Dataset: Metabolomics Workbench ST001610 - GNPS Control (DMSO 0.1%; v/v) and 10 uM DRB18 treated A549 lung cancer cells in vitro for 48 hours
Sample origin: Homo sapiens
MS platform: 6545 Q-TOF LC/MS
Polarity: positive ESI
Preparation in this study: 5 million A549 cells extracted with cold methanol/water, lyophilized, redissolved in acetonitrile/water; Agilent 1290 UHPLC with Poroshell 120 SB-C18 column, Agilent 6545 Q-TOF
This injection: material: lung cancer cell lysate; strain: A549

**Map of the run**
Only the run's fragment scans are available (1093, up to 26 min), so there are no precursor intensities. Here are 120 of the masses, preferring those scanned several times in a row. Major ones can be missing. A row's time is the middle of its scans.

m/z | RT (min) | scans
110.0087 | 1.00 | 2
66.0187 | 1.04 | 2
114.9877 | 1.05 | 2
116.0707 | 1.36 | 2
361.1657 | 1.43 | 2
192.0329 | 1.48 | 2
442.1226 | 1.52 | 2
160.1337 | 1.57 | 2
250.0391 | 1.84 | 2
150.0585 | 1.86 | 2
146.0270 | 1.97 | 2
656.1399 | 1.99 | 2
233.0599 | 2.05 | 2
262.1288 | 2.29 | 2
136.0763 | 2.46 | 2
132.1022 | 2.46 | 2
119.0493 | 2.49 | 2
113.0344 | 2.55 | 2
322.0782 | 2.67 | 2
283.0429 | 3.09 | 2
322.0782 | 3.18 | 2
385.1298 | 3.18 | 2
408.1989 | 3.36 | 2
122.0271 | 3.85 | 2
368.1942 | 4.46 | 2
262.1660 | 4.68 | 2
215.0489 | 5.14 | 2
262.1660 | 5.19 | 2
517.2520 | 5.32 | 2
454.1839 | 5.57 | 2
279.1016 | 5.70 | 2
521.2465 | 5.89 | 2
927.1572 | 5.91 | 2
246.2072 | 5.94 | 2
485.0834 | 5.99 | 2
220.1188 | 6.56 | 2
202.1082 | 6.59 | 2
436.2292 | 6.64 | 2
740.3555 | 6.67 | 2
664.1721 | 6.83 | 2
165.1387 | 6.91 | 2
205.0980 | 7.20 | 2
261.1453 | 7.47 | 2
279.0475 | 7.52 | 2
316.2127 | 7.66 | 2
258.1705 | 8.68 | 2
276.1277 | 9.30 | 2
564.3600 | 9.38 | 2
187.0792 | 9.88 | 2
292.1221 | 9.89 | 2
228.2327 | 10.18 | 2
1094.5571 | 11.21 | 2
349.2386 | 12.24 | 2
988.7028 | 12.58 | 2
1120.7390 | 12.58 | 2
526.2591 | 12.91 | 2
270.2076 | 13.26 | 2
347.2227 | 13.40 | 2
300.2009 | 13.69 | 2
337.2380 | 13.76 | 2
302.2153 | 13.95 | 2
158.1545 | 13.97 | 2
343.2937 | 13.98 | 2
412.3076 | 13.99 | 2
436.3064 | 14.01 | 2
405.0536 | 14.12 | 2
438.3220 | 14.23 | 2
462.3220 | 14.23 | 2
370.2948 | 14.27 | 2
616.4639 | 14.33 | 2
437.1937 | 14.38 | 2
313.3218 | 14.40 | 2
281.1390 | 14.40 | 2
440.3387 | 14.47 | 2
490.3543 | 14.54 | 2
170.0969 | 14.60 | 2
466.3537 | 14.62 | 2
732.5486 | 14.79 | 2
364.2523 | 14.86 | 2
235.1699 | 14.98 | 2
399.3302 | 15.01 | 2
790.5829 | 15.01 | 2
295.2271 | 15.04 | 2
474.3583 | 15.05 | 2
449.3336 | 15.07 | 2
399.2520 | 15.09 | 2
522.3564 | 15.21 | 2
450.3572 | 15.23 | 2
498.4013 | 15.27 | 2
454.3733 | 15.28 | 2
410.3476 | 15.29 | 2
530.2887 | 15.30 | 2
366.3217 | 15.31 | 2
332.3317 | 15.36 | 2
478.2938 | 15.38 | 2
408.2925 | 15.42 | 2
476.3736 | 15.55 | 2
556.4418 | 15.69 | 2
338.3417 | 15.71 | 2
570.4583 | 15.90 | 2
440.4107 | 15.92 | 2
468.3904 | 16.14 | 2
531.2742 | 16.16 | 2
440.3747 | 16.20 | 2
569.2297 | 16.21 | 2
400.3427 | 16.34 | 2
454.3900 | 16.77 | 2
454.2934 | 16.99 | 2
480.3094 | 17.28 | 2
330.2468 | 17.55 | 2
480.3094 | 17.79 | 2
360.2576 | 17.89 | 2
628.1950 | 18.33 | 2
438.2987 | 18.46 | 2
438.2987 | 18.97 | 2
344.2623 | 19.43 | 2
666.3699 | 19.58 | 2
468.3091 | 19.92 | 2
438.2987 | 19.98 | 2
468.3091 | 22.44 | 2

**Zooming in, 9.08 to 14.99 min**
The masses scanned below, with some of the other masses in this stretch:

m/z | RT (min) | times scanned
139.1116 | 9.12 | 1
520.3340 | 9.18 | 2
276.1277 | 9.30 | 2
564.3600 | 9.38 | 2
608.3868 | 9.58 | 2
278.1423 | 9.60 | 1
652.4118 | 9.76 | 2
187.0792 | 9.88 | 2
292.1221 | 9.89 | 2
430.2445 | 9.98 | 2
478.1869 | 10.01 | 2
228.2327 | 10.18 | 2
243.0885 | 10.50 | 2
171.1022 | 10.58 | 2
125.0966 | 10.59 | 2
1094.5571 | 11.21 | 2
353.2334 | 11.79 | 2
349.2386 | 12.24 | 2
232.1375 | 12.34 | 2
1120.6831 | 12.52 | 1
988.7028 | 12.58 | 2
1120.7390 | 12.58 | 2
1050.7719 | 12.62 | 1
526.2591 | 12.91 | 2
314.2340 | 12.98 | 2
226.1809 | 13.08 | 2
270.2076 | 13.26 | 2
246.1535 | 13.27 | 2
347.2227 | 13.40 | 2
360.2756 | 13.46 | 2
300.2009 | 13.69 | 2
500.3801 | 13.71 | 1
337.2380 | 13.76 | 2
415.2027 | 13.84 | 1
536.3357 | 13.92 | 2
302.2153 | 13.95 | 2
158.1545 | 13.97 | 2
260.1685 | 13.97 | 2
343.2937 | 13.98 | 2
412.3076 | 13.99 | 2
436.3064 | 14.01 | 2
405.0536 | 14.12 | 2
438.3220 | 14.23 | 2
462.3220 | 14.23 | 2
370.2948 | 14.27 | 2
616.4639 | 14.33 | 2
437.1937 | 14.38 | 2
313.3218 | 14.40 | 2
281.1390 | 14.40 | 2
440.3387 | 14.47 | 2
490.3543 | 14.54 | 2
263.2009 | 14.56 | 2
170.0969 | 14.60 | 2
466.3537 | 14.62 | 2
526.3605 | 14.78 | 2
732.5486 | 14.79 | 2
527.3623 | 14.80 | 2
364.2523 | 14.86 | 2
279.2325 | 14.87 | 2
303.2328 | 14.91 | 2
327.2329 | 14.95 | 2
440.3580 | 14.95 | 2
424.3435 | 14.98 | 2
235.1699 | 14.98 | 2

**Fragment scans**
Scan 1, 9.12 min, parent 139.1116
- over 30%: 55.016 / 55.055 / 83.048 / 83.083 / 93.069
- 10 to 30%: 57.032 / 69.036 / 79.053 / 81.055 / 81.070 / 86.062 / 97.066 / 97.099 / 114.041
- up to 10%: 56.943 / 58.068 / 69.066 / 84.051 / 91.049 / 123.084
The ion is C9H15O+. (p = 0.92).
Assigned peaks: m/z 97.066 C6H9O+ loss of C3H6 | m/z 93.069 C7H9+ loss of C2H6O | m/z 83.048 C5H7O+ loss of C4H8 | m/z 81.070 C6H9+ loss of C3H6O | m/z 79.053 C6H7+ loss of C3H8O | m/z 55.055 C4H7+ loss of C5H8O
Chance of each structure for C9H14O [M+H]+: CC(C)C1C=CC(=O)CC1: 0.32 | 2-pentylfuran, CCCCCc1ccco1: 0.07 | something else: 0.61

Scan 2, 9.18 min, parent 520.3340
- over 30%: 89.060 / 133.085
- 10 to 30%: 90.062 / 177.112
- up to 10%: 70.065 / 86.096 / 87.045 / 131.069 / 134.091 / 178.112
The ion is C22H50NO12+. (p = 0.98).
Assigned peaks: m/z 177.112 C8H17O4+ | m/z 133.085 C6H13O3+ | m/z 89.060 C4H9O2+ | m/z 87.045 C4H7O2+

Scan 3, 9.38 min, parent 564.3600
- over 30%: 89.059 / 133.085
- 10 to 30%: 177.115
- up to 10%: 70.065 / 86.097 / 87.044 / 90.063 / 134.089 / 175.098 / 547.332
The ion is C24H54NO13+. (p = 1.00). Class: Organooxygen compounds.
Assigned peaks: m/z 547.332 C24H51O13+ loss of NH3 | m/z 177.115 C11H15NO+• | m/z 133.085 C6H13O3+ | m/z 89.059 C4H9O2+ | m/z 87.044 C4H7O2+

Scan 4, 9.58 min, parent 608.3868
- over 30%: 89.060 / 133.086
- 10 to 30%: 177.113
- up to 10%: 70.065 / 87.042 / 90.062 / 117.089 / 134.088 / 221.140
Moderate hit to HO-PEG13-OH, OCCOCCOCCOCCOCCOCCOCCOCCOCCOCCOCCOCCOCCO; C26H54O14 as [M+NH4]+. The formula is firmer than the structure.
Assigned peaks: m/z 177.113 C8H17O4+ | m/z 133.086 C6H13O3+ | m/z 89.060 C4H9O2+

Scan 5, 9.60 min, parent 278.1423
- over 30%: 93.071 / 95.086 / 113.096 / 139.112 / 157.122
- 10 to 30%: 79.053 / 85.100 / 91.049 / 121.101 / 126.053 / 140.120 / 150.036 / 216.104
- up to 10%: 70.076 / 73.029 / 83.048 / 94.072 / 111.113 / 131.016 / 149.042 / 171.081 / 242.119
Ion formula probably C12H24NO4S+. (p = 0.74).
Assigned peaks: m/z 216.104 C10H18NO2S+ loss of C2H6O2 | m/z 157.122 C9H17O2+ | m/z 150.036 C8H8NS+ | m/z 149.042 C9H9S+ | m/z 139.112 C9H15O+ | m/z 131.016 C5H7O2S+ | m/z 121.101 C9H13+ | m/z 113.096 C7H13O+ | m/z 95.086 C7H11+ | m/z 73.029 C3H5O2+
Chance of each structure for C12H23NO4S [M+H]+: S-(4-hydroxynonanal-3-yl)-cysteine, CCCCCC(O)C(CC=O)SCC(N)C(=O)O: 0.08 | CCCCCCC(O)CC(=O)NC(CS)C(=O)O (in silico): 0.03 | something else: 0.89

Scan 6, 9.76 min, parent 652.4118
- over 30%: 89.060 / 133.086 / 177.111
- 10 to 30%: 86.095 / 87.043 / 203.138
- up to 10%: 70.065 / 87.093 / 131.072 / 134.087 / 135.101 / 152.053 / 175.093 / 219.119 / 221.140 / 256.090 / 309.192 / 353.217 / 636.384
[M+NH4]+ of C28H58O15, probably HO-PEG14-OH, OCCOCCOCCOCCOCCOCCOCCOCCOCCOCCOCCOCCOCCOCCO. (p = 0.82). Class: Organooxygen compounds.
Assigned peaks: m/z 353.217 C16H33O8+ | m/z 309.192 C14H29O7+ | m/z 177.111 C8H17O4+ | m/z 135.101 C6H15O3+ | m/z 133.086 C6H13O3+ | m/z 89.060 C4H9O2+ | m/z 87.043 C4H7O2+
Chance of each structure for C28H58O15 [M+NH4]+: HO-PEG14-OH, OCCOCCOCCOCCOCCOCCOCCOCCOCCOCCOCCOCCOCCOCCO: 0.82 | something else: 0.18

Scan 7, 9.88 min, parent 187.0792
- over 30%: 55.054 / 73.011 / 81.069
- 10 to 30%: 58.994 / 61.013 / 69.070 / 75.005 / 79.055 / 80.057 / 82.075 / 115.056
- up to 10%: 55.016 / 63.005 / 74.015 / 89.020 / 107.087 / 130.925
Ion formula probably C9H15O2S+. (p = 0.69).
Assigned peaks: m/z 81.069 C6H9+ | m/z 79.055 C6H7+ | m/z 73.011 C3H5S+ | m/z 69.070 C5H9+ | m/z 58.994 C2H3S+ | m/z 55.054 C4H7+

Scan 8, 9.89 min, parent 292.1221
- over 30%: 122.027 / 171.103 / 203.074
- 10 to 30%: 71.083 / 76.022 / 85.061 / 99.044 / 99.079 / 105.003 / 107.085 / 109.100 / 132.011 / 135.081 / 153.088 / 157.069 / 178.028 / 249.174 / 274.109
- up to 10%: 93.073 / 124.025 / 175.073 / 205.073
Fragments with one fitting formula: 135.081 C9H11O+, 107.085 C8H11+. Formula: undetermined. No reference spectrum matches.

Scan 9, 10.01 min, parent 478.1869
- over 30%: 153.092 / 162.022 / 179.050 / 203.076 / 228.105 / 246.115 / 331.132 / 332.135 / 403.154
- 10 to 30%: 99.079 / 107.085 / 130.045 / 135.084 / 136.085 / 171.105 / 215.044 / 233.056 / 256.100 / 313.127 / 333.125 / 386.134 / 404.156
C19H32N3O9S+; most likely C19H31N3O9S as [M+H]+. No structure assigned. (p = 0.92). Class: Carboxylic acids and derivatives. A better scan would help confirm this.
Assigned peaks: m/z 403.154 C17H27N2O7S+ loss of C2H5NO2 | m/z 333.125 C14H23NO6S+• | m/z 331.132 C14H23N2O5S+ | m/z 256.100 C12H18NO3S+ | m/z 246.115 C11H20NO3S+ | m/z 233.056 C11H9N2O4+ | m/z 228.105 C11H18NO2S+ | m/z 215.044 C11H7N2O3+ | m/z 203.076 C12H13NS+• | m/z 179.050 C13H7O+ | m/z 171.105 C12H13N+• | m/z 162.022 C5H8NO3S+ | m/z 153.092 C9H13O2+ | m/z 135.084 C6H15OS+ | m/z 107.085 C8H11+

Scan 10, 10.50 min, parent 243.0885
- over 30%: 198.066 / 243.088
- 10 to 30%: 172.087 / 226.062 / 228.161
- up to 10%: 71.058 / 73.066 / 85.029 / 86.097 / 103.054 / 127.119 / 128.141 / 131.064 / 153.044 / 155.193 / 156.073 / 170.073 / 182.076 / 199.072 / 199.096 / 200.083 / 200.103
[M+H]+ of C12H10N4O2; best candidate, uncertain: lumichrome, Cc1cc2nc3[nH]c(=O)[nH]c(=O)c3nc2cc1C. (p = 0.58).
Assigned peaks: m/z 243.088 precursor | m/z 226.062 C12H8N3O2+ loss of NH3 | m/z 198.066 C11H8N3O+ loss of CH3NO | m/z 172.087 C10H10N3+ loss of C2HNO2 | m/z 103.054 C8H7+ | m/z 85.029 C4H5O2+
Chance of each structure for C12H10N4O2 [M+H]+: lumichrome, Cc1cc2nc3[nH]c(=O)[nH]c(=O)c3nc2cc1C: 0.58 | 6,7-dimethyl-1H-benzo[g]pteridine-2,4-dione, Cc1ccc2nc3[nH]c(=O)[nH]c(=O)c3nc2c1C: 0.06 | something else: 0.36

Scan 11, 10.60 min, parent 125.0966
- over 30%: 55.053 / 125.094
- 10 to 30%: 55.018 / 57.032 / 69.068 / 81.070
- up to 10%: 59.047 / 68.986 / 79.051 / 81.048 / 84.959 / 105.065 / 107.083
The ion is C8H13O+. (p = 0.99).
Assigned peaks: m/z 81.070 C6H9+ loss of C2H4O | m/z 55.053 C4H7+ loss of C4H6O | m/z 55.018 C3H3O+ loss of C5H10
Chance of each structure: gamma-Octanolactone, CCCCC1CCC(=O)O1 as [M+H-H2O]+: 0.26 | CCCC1CCCC(=O)O1 as [M+H-H2O]+: 0.07 | 2,6-Octadienal, CC=CCCC=CC=O as [M+H]+: 0.05 | something else: 0.62

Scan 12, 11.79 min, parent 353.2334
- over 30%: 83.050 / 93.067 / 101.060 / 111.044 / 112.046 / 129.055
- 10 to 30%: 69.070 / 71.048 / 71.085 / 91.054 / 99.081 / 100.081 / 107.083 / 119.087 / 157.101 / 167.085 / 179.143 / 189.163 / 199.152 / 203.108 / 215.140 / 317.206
The ion is C20H33O5+. (p = 1.00).
Assigned peaks: m/z 189.163 C14H21+ | m/z 179.143 C12H19O+ | m/z 167.085 C13H11+ | m/z 157.101 C12H13+ | m/z 129.055 C6H9O3+ | m/z 111.044 C6H7O2+ | m/z 101.060 C5H9O2+ | m/z 91.054 C7H7+ | m/z 83.050 C5H7O+ | m/z 71.085 C5H11+ | m/z 69.070 C5H9+
Chance of each structure: 6-keto-PGF1a, CCCCCC(O)C=CC1C(O)CC(O)C1CC(=O)CCCCC(=O)O as [M+H-H2O]+: 0.15 | CCCCCC(O)C=CC1C(O)CC2OC(CCCCC(=O)O)=CC21 as [M+H]+: 0.05 | something else: 0.80

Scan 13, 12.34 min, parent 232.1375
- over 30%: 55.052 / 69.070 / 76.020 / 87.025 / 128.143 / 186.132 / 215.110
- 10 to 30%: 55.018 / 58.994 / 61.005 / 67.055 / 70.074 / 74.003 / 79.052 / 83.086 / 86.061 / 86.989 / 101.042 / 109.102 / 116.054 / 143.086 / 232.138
Ion formula probably C11H22NO2S+. The call may need more than this one scan.

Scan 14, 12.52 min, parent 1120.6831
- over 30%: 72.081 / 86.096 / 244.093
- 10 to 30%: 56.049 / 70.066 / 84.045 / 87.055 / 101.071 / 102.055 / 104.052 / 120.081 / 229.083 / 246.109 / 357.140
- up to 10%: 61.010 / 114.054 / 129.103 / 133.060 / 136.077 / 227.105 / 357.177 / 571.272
Fragments with one fitting formula: 129.103 C6H13N2O+, 120.081 C8H10N+, 102.055 C4H8NO2+, 101.071 C4H9N2O+, 87.055 C3H7N2O+, 86.096 C5H12N+, 84.045 C4H6NO+, 72.081 C4H10N+, 70.066 C4H8N+, 56.049 C3H6N+. Often a marker: 120.081 (phenylalanine immonium), 86.096 (leucine or isoleucine immonium), 84.045 (glutamate or glutamine fragment); isomers are possible. Formula: undetermined. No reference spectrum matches.

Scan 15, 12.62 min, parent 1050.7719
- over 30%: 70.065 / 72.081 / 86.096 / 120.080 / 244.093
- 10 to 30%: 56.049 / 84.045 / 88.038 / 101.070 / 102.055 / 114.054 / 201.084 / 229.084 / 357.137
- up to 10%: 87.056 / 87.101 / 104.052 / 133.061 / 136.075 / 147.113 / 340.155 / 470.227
Fragments with one fitting formula: 120.080 C8H10N+, 102.055 C4H8NO2+, 101.070 C4H9N2O+, 87.056 C3H7N2O+, 86.096 C5H12N+, 84.045 C4H6NO+, 72.081 C4H10N+, 70.065 C4H8N+. Often a marker: 120.080 (phenylalanine immonium), 86.096 (leucine or isoleucine immonium), 84.045 (glutamate or glutamine fragment); isomers are possible. Formula: undetermined. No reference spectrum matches.

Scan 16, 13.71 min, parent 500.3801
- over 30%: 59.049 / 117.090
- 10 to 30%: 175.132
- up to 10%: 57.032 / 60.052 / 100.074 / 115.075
[M+NH4]+ of C24H50O9, probably PPG (8), CC(O)COC(C)COC(C)COC(C)COC(C)COC(C)COC(C)COC(C)CO. (p = 0.71). Class: Organooxygen compounds.
Assigned peaks: m/z 175.132 C9H19O3+ | m/z 117.090 C6H13O2+ | m/z 115.075 C6H11O2+ | m/z 59.049 C3H7O+ | m/z 57.032 C3H5O+
Chance of each structure for C24H50O9 [M+NH4]+: PPG (8), CC(O)COC(C)COC(C)COC(C)COC(C)COC(C)COC(C)COC(C)CO: 0.71 | CC(O)COC(C)COC(C)COC(C)COCC(C)OCC(C)OCC(C)OCC(C)O: 0.06 | something else: 0.23

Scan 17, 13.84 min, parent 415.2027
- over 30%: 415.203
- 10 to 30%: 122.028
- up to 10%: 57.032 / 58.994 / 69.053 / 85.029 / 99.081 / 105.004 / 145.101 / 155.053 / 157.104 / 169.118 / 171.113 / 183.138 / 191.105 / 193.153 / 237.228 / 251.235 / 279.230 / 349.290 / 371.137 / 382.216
Fragments with one fitting formula: 145.101 C11H13+, 99.081 C6H11O+. Formula: undetermined. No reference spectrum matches.

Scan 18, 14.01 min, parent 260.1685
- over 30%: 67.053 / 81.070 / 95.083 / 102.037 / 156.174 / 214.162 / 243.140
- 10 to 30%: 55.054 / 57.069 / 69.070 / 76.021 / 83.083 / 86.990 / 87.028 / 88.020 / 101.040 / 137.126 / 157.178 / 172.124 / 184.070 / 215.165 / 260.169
[M+H]+ of C13H25NO2S; best candidate, uncertain: 2-nonyl-1,3-thiazolidine-4-carboxylic acid, CCCCCCCCCC1NC(C(=O)O)CS1. (p = 0.54). Class: Carboxylic acids and derivatives.
Assigned peaks: m/z 260.169 precursor | m/z 243.140 C13H23O2S+ loss of NH3 | m/z 214.162 C12H24NS+ loss of CH2O2 | m/z 156.174 C10H22N+ | m/z 102.037 C4H8NS+ | m/z 86.990 C3H3OS+ | m/z 81.070 C6H9+ | m/z 76.021 C2H6NS+ | m/z 69.070 C5H9+ | m/z 57.069 C4H9+ | m/z 55.054 C4H7+
Chance of each structure for C13H25NO2S [M+H]+: 2-nonyl-1,3-thiazolidine-4-carboxylic acid, CCCCCCCCCC1NC(C(=O)O)CS1: 0.54 | something else: 0.46

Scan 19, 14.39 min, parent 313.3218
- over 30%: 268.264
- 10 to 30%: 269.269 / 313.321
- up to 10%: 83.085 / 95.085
Neutral losses: C2H7N to 268.264. Fragments with one fitting formula: 83.085 C6H11+. Ranked ion formulas (unconfirmed): C19H41N2O+ 0.23. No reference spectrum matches.

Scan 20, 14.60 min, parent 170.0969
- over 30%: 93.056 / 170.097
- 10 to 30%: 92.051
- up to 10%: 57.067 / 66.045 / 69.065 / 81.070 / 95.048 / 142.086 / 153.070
The ion is C12H12N+. A better scan would help confirm this.

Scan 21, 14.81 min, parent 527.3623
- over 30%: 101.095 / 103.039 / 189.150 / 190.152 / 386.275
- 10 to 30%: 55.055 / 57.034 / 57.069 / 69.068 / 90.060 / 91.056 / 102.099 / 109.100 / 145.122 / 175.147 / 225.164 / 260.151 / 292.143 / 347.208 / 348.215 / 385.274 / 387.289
The ion is C25H52NO10+. What was isolated is the M+1 isotope of that ion. (p = 0.92)

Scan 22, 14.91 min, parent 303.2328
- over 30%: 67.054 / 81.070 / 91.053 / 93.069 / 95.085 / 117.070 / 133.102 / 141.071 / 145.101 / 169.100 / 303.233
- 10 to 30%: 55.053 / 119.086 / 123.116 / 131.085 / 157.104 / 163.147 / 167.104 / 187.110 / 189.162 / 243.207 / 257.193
The ion is C20H31O2+.

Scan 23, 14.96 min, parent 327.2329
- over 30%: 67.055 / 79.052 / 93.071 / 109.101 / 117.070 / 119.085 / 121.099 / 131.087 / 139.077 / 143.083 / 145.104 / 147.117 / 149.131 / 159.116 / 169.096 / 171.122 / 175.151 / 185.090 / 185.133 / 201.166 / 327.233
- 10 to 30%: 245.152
Ion formula probably C22H31O2+. Much of the strong signal is not assigned to this ion.

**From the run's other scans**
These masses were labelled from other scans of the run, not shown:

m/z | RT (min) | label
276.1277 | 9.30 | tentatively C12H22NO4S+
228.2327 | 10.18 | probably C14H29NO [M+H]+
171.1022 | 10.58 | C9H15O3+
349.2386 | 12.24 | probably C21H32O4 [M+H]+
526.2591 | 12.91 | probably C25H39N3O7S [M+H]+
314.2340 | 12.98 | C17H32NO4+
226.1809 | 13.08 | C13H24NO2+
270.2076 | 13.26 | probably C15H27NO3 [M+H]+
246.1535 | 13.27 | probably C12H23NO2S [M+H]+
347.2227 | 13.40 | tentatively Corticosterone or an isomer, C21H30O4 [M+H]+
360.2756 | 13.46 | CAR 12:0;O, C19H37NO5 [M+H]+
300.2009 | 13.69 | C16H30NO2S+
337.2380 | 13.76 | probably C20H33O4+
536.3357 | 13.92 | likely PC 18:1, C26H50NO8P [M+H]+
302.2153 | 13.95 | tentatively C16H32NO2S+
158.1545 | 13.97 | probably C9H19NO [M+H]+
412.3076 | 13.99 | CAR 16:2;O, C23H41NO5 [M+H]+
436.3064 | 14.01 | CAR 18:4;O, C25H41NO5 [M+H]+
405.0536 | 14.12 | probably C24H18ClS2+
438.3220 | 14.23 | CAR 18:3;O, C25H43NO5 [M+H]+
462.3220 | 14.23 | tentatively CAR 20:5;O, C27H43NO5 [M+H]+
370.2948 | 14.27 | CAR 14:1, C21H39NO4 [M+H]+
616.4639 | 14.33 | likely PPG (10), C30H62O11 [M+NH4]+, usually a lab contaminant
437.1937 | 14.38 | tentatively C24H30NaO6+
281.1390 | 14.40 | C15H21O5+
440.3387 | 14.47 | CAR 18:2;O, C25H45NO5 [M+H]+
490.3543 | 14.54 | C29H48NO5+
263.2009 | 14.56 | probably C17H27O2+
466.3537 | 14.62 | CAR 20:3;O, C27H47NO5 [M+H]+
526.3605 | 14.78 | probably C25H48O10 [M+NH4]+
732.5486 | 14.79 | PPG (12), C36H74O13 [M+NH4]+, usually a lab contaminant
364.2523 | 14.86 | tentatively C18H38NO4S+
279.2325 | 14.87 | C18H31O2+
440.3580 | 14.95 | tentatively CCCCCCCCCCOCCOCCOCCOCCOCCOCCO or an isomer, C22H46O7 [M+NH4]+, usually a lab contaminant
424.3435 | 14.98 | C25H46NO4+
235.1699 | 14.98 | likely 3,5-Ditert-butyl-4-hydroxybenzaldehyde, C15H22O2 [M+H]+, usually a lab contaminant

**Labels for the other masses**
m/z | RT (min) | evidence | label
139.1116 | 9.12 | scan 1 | C9H15O+
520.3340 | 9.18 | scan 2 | C22H50NO12+
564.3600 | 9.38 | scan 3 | C24H54NO13+
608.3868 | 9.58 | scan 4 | tentatively HO-PEG13-OH or an isomer, C26H54O14 [M+NH4]+, usually a lab contaminant
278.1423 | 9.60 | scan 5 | tentatively C12H24NO4S+
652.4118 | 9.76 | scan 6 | likely HO-PEG14-OH, C28H58O15 [M+NH4]+, usually a lab contaminant
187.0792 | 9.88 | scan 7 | tentatively C9H15O2S+
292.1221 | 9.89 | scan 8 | not assigned
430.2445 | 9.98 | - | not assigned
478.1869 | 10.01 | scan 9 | probably C19H31N3O9S [M+H]+
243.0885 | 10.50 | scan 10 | tentatively lumichrome, C12H10N4O2 [M+H]+
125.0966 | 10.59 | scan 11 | C8H13O+
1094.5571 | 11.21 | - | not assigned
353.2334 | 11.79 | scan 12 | C20H33O5+
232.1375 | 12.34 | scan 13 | tentatively C11H22NO2S+
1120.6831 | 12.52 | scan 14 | not assigned
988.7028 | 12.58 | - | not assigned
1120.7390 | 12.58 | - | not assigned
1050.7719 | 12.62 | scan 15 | not assigned
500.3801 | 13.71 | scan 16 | likely PPG (8), C24H50O9 [M+NH4]+, usually a lab contaminant
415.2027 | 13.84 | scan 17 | not assigned
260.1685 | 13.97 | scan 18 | tentatively 2-nonyl-1,3-thiazolidine-4-carboxylic acid, C13H25NO2S [M+H]+
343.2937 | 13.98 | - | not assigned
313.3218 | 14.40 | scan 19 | not assigned
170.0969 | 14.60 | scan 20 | probably C12H12N+
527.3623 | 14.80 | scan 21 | perhaps an isotope peak of C25H52NO10+
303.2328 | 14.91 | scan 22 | probably C20H31O2+
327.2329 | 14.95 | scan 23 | tentatively C22H31O2+ (the spectrum may be mixed)